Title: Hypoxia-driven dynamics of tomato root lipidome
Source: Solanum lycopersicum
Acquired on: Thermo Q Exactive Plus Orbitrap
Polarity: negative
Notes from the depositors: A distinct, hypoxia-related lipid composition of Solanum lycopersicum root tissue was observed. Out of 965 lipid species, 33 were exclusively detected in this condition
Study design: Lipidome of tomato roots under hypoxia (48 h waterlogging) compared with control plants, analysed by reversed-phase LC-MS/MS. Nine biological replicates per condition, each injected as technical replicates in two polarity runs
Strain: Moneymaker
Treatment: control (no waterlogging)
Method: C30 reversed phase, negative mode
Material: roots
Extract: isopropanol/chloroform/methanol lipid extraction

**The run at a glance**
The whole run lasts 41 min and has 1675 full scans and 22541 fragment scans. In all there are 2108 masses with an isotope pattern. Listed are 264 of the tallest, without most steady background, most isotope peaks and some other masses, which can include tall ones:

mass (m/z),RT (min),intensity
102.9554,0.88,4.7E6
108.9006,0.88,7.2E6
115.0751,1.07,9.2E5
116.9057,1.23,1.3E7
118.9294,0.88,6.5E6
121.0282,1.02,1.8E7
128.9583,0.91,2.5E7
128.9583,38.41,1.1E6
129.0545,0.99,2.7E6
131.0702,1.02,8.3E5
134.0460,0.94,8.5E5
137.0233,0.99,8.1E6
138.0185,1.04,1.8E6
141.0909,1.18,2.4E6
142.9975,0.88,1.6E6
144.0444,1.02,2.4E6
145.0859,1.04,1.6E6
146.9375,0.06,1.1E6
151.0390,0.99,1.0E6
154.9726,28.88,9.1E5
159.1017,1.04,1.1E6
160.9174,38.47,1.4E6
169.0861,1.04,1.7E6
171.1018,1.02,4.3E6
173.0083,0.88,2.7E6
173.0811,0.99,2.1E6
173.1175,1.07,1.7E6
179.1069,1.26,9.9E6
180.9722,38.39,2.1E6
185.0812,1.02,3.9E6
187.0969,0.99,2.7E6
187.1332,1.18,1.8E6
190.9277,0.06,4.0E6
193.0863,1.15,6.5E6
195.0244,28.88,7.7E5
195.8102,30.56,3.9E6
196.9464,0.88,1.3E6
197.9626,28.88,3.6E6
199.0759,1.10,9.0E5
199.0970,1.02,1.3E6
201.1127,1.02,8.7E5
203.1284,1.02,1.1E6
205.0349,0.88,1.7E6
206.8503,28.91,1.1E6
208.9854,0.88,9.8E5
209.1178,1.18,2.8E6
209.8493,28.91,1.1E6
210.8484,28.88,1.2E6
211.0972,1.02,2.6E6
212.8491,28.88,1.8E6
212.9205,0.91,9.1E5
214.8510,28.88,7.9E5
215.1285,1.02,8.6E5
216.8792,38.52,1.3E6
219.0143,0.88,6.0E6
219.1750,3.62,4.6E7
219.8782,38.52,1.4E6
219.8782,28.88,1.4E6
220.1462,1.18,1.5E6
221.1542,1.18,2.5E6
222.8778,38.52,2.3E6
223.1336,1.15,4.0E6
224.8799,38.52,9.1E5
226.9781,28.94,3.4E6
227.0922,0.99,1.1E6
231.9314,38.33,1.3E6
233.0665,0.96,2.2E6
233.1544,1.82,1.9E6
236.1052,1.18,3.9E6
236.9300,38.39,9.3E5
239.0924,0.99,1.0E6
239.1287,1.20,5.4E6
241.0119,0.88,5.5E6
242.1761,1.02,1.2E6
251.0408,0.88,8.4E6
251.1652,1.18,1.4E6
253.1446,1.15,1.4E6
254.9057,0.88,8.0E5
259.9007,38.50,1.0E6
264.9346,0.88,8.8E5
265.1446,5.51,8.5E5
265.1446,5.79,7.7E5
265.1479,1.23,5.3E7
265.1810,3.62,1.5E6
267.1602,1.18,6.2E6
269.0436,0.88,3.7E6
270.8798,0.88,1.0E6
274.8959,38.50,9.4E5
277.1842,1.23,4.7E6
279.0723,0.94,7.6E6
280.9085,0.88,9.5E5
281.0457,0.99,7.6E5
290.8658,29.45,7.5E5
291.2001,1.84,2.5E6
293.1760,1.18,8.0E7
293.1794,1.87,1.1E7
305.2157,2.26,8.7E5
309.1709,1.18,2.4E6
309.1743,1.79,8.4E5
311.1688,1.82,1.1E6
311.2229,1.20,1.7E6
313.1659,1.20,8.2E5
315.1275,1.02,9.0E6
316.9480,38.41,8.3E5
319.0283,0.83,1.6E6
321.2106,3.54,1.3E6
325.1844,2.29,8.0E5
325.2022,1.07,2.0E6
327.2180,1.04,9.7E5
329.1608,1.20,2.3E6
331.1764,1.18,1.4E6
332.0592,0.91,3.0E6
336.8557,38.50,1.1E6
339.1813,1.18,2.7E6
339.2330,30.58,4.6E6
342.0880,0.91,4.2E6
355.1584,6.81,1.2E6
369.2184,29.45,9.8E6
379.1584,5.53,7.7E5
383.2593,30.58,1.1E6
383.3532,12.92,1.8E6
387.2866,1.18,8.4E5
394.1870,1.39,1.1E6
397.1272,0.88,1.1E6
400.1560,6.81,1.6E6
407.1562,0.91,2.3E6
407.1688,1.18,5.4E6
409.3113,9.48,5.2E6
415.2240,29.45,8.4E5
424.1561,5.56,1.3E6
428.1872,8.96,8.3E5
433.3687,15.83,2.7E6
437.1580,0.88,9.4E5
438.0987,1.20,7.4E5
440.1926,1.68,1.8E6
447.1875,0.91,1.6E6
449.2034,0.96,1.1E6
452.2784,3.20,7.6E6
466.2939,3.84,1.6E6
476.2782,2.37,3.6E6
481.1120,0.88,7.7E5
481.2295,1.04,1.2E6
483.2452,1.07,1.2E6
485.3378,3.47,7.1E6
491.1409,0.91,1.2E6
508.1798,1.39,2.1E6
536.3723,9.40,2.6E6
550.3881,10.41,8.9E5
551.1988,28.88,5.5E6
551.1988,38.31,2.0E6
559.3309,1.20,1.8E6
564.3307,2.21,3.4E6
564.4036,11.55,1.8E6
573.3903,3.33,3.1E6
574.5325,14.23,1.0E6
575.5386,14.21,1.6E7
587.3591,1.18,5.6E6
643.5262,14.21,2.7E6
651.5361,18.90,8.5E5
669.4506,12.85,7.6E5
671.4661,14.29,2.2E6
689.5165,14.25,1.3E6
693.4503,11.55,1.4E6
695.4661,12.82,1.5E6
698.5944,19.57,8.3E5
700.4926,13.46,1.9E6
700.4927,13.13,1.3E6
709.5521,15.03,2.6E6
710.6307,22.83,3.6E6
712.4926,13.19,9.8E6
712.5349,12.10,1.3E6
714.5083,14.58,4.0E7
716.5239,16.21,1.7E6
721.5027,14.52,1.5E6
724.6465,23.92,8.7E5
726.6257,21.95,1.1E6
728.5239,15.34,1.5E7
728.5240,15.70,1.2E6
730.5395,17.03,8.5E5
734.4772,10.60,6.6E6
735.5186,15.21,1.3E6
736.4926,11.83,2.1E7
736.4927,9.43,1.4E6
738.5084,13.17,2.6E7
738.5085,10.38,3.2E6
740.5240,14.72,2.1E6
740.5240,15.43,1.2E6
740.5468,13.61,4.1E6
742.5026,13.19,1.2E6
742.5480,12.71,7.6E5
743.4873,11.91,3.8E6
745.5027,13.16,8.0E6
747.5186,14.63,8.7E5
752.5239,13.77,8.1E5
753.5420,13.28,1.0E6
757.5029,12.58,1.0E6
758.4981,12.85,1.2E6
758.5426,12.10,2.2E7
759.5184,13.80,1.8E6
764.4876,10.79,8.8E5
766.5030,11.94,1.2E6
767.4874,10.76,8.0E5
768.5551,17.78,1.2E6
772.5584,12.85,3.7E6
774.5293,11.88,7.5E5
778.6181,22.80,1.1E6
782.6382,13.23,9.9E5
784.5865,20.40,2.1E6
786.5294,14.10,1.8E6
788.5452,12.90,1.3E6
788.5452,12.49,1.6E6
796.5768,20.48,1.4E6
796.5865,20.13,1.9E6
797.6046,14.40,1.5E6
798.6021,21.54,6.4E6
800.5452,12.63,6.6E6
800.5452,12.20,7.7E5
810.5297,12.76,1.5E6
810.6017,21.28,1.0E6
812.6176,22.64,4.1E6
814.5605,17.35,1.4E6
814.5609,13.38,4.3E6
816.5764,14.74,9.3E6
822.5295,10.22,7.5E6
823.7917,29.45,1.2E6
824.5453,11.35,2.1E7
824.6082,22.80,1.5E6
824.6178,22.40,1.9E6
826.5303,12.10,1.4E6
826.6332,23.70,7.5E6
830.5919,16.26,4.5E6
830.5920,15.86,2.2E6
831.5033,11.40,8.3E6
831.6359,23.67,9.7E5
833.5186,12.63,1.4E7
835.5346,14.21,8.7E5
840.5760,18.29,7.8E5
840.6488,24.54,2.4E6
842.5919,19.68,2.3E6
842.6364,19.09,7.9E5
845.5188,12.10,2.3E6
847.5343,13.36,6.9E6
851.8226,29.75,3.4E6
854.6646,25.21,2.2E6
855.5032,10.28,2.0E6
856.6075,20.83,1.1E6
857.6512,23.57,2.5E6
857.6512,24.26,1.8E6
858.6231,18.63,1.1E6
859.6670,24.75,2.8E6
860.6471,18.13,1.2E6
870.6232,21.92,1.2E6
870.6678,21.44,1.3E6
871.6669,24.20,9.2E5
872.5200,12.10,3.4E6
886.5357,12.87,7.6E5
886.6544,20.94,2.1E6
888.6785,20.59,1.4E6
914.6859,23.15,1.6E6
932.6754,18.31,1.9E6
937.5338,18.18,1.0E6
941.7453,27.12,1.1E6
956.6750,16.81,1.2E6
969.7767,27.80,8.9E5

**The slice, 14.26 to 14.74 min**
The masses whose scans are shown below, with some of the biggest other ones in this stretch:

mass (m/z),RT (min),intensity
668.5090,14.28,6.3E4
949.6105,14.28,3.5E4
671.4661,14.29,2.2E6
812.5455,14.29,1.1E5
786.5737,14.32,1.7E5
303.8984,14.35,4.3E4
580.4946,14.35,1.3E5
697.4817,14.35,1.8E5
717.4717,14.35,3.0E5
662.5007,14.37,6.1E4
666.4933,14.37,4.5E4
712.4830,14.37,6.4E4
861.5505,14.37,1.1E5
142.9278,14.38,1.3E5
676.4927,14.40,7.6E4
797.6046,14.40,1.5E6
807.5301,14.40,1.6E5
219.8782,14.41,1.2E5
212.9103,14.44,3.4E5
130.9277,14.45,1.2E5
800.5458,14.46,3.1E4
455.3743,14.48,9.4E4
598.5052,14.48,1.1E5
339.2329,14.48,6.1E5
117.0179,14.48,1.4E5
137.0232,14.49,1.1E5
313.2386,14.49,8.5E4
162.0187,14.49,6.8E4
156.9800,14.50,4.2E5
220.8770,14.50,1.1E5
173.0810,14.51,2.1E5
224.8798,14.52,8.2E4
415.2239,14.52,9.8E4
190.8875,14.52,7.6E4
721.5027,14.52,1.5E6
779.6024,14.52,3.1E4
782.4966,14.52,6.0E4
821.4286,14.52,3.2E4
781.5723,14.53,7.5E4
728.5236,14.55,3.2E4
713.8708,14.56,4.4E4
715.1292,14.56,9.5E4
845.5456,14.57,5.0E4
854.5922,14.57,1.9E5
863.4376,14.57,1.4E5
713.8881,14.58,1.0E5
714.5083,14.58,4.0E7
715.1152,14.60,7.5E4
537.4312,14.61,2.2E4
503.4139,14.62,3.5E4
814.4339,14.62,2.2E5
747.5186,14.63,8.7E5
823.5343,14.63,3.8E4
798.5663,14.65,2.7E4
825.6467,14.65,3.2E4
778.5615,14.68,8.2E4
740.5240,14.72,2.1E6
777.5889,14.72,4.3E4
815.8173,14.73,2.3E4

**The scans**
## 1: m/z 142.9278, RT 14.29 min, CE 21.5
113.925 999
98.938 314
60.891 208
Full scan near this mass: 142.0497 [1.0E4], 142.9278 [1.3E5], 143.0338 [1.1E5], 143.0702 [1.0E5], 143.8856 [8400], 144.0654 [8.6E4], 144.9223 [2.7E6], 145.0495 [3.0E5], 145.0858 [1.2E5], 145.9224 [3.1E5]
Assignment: Likely inorganic or metal-containing ion. A better scan would help confirm this. (p = 0.78) The spectrum may be mixed.

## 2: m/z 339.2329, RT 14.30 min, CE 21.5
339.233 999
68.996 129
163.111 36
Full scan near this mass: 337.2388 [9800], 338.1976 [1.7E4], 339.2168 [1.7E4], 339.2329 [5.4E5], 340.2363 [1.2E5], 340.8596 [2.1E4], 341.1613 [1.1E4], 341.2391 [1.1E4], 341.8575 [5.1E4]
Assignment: Composition C23H31O2-; not identified further. A better scan would help confirm this.

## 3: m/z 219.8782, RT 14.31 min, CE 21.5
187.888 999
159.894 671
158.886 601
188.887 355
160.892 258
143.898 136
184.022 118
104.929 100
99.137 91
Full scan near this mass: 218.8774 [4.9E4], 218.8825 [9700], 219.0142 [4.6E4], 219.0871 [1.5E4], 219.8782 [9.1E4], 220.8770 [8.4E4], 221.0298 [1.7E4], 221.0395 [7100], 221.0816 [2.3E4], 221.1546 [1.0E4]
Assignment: Likely inorganic or metal-containing ion. (p = 0.80)

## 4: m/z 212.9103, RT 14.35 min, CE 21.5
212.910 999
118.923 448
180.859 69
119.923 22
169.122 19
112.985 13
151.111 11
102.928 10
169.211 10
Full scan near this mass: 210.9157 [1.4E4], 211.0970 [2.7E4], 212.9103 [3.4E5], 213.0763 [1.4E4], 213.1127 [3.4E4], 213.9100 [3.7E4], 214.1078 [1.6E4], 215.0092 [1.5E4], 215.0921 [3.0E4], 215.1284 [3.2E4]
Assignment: Likely inorganic or metal-containing ion. (p = 0.80)

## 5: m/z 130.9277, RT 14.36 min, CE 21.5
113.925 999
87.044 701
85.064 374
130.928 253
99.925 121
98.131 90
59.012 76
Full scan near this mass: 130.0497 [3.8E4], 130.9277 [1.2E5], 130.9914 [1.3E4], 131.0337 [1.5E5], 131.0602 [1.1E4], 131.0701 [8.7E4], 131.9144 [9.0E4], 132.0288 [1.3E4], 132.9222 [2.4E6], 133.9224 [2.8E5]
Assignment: Likely inorganic or metal-containing ion. (p = 0.80) The spectrum may be mixed.

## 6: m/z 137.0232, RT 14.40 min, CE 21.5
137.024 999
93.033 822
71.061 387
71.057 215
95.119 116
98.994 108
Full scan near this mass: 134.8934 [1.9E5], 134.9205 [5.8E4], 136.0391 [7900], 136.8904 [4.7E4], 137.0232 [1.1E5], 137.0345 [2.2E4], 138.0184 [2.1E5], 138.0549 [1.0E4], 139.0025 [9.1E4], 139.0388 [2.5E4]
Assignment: Losses from the precursor: CO2 to 93.033.

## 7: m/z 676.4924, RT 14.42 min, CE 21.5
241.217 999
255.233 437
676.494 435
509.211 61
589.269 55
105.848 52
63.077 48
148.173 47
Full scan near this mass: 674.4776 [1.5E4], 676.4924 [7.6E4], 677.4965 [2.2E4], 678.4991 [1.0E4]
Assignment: Likely the lipid PE 31:0 (C36H72NO8P, [M-H]-). (p = 0.82).
Annotated peaks:
  676.494 C36H71NO8P- (precursor)
  255.233 C16H31O2-
  241.217 C15H29O2-

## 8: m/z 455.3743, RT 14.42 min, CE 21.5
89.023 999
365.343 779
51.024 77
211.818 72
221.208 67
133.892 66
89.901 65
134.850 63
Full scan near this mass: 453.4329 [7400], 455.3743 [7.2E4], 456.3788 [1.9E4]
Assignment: Best ion formula, uncertain: C27H51O5-. Some main peaks are unassigned, so the spectrum may be mixed.

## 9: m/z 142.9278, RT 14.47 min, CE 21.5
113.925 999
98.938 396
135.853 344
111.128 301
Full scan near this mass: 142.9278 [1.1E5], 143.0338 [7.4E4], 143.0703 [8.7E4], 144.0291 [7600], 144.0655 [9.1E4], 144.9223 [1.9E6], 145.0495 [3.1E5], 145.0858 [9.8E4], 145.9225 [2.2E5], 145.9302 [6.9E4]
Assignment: Likely inorganic or metal-containing ion. (p = 0.65) The spectrum may be mixed.

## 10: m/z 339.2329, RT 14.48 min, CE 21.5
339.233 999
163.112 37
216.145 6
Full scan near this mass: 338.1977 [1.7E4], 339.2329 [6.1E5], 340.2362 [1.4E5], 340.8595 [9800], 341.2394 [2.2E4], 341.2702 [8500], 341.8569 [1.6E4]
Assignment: Likely 2,2`-Methylenebis(6-tert-butyl-p-cresol), Cc1cc(Cc2cc(C)cc(C(C)(C)C)c2O)c(O)c(C(C)(C)C)c1 (C23H32O2, [M-H]-). (p = 0.79). Likely class: Benzene and substituted derivatives. A better scan would help confirm this.
Annotated peaks:
  339.233 C23H31O2- (precursor)
  163.112 C11H15O-
Structure candidates for C23H32O2 [M-H]-, most likely first:
  79% 2,2`-Methylenebis(6-tert-butyl-p-cresol), Cc1cc(Cc2cc(C)cc(C(C)(C)C)c2O)c(O)c(C(C)(C)C)c1
  21% none of these

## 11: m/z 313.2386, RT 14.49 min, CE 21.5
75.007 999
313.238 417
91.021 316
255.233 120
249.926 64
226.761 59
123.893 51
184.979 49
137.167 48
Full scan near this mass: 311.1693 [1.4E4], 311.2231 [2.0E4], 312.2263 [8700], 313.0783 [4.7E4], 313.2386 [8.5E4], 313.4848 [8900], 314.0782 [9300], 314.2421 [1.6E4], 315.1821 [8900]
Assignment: Likely formula C18H34O4 ([M-H]-, ion C18H33O4-). Some main peaks are unassigned, so the spectrum may be mixed.

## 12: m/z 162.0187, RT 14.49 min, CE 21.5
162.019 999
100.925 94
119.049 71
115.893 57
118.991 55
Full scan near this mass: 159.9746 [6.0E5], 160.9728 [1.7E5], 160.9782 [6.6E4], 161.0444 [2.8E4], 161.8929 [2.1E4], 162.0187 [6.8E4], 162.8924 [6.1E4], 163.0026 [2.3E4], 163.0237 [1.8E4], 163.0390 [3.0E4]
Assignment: Likely inorganic or metal-containing ion. A better scan would help confirm this. (p = 0.78)

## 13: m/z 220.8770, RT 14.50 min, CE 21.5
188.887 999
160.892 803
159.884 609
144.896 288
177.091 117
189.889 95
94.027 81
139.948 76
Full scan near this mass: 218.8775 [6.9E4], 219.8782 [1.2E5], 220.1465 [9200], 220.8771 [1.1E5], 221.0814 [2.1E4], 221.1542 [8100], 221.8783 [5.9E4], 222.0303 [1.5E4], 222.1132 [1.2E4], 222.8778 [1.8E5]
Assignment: Likely inorganic or metal-containing ion. (p = 0.80)

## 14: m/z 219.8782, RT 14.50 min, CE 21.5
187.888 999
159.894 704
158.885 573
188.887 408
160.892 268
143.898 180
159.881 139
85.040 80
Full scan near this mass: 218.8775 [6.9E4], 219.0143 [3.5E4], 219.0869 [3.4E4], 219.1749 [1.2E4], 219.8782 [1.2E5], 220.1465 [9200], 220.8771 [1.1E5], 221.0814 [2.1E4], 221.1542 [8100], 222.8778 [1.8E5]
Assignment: Likely inorganic or metal-containing ion. (p = 0.80)

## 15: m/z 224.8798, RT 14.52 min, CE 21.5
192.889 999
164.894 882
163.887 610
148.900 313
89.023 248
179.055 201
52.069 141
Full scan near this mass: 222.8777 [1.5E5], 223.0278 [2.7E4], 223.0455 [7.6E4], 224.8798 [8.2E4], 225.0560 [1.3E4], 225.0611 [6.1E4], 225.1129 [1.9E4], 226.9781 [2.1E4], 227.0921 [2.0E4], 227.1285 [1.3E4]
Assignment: Likely inorganic or metal-containing ion. (p = 0.80) The spectrum may be mixed.

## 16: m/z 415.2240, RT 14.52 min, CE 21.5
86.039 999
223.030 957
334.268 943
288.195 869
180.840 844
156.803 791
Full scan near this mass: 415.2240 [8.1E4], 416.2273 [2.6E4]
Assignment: Best ion formula, uncertain: C23H31N2O5-. Some main peaks are unassigned, so the spectrum may be mixed.

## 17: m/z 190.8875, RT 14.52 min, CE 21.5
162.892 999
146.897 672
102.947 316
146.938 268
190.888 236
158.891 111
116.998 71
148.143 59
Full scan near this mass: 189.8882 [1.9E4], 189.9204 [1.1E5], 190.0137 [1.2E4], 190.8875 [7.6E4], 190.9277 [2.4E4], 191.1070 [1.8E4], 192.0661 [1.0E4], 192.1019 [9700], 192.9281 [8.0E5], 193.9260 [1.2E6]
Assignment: Likely inorganic or metal-containing ion. (p = 0.80)

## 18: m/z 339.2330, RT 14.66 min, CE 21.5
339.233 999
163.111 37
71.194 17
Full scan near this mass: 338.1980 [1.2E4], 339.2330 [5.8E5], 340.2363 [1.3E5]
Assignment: Composition C23H31O2-; not identified further. A better scan would help confirm this.

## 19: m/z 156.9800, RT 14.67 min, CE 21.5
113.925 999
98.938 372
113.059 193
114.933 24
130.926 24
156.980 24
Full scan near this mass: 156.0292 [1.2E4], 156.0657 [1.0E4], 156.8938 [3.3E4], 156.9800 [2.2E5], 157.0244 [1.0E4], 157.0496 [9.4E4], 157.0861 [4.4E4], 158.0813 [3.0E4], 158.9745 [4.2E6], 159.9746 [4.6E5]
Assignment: Likely inorganic or metal-containing ion. (p = 0.80)

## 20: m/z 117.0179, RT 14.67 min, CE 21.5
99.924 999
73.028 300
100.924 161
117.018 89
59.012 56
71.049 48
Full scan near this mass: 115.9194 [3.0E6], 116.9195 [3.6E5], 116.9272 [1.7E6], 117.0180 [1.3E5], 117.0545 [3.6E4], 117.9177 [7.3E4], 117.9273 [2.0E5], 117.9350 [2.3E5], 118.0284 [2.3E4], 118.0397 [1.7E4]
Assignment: Likely inorganic or metal-containing ion. (p = 0.80) The spectrum may be mixed.

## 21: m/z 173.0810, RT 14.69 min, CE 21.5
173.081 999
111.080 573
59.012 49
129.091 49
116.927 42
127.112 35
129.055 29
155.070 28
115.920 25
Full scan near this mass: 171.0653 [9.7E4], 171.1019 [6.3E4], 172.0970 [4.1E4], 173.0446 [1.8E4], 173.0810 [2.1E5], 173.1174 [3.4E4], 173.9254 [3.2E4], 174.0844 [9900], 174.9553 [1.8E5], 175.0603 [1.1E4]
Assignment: Likely inorganic or metal-containing ion. A better scan would help confirm this. (p = 0.78)

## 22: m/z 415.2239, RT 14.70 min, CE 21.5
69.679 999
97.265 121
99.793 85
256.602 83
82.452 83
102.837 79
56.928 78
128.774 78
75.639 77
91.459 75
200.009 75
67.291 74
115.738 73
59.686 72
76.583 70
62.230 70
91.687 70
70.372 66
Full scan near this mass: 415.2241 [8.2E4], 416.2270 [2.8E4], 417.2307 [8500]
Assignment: Best ion formula, uncertain: C23H31N2O5-. Another ion of the same compound would help confirm this. Some main peaks are unassigned, so the spectrum may be mixed.

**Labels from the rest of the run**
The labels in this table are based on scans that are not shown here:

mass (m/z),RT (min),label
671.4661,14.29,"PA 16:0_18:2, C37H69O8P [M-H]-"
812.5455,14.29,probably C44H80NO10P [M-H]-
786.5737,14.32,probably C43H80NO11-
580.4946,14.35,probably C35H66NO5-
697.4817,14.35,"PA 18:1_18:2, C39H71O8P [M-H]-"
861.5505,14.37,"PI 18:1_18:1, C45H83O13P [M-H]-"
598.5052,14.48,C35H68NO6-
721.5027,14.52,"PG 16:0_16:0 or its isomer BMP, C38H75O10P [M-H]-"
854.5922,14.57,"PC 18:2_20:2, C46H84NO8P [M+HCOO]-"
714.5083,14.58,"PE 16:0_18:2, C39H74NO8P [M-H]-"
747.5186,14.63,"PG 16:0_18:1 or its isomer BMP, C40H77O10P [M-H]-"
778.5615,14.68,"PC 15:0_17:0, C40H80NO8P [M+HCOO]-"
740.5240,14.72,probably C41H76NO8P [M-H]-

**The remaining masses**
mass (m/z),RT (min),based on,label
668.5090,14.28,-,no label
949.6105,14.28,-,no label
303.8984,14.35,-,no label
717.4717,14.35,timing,probably [M+HCOO]- of the molecule that gives 671.4661 (PA 16:0_18:2)
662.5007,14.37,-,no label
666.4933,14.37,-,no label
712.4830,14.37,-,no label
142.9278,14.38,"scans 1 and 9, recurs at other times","probably an inorganic or metal-containing ion (perhaps background, or a peak's tail)"
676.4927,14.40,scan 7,"likely PE 31:0, C36H72NO8P [M-H]-"
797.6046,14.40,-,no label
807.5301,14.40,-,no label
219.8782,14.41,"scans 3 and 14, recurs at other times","probably an inorganic or metal-containing ion (perhaps background, or a peak's tail)"
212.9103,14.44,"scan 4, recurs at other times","probably an inorganic or metal-containing ion (perhaps background, or a peak's tail)"
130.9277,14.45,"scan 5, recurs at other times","probably an inorganic or metal-containing ion (perhaps background, or a peak's tail)"
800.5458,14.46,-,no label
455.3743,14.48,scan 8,tentatively C27H51O5- (the spectrum may be mixed)
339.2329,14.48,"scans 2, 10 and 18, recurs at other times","likely 2,2`-Methylenebis(6-tert-butyl-p-cresol), C23H32O2 [M-H]-, usually a lab contaminant (perhaps background, or a peak's tail)"
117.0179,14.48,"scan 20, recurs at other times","probably an inorganic or metal-containing ion (perhaps background, or a peak's tail)"
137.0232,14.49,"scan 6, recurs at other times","no label (perhaps background, or a peak's tail)"
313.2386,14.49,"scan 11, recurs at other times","probably C18H34O4 [M-H]- (the spectrum may be mixed) (perhaps background, or a peak's tail)"
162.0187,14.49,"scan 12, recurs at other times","probably an inorganic or metal-containing ion (perhaps background, or a peak's tail)"
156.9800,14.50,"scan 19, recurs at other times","probably an inorganic or metal-containing ion (perhaps background, or a peak's tail)"
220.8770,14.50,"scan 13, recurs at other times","probably an inorganic or metal-containing ion (perhaps background, or a peak's tail)"
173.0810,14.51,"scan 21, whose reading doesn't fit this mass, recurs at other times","no label (perhaps background, or a peak's tail)"
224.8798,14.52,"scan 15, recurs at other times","probably an inorganic or metal-containing ion (perhaps background, or a peak's tail)"
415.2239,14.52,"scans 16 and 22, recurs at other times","tentatively C23H31N2O5- (the spectrum may be mixed) (perhaps background, or a peak's tail)"
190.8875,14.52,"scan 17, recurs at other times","probably an inorganic or metal-containing ion (perhaps background, or a peak's tail)"
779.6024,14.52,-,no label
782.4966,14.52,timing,probably [M-H+HCOONa]- of the molecule that gives 714.5083 (PE 16:0_18:2)
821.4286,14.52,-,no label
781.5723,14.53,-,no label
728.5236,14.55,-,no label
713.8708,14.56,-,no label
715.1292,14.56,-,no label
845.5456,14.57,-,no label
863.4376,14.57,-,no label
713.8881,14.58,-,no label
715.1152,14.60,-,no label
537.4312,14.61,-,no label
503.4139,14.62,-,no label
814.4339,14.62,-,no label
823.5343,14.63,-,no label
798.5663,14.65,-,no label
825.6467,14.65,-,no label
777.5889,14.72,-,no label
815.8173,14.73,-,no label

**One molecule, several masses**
- At 14.29 min, 2 masses probably come from one molecule, PA 16:0_18:2 (C37H69O8P): 671.4661 [M-H]- and 717.4717 [M+HCOO]-.
- At 14.58 min, 2 masses probably come from one molecule, PE 16:0_18:2 (C39H74NO8P): 714.5083 [M-H]- and 782.4966 [M-H+HCOONa]-.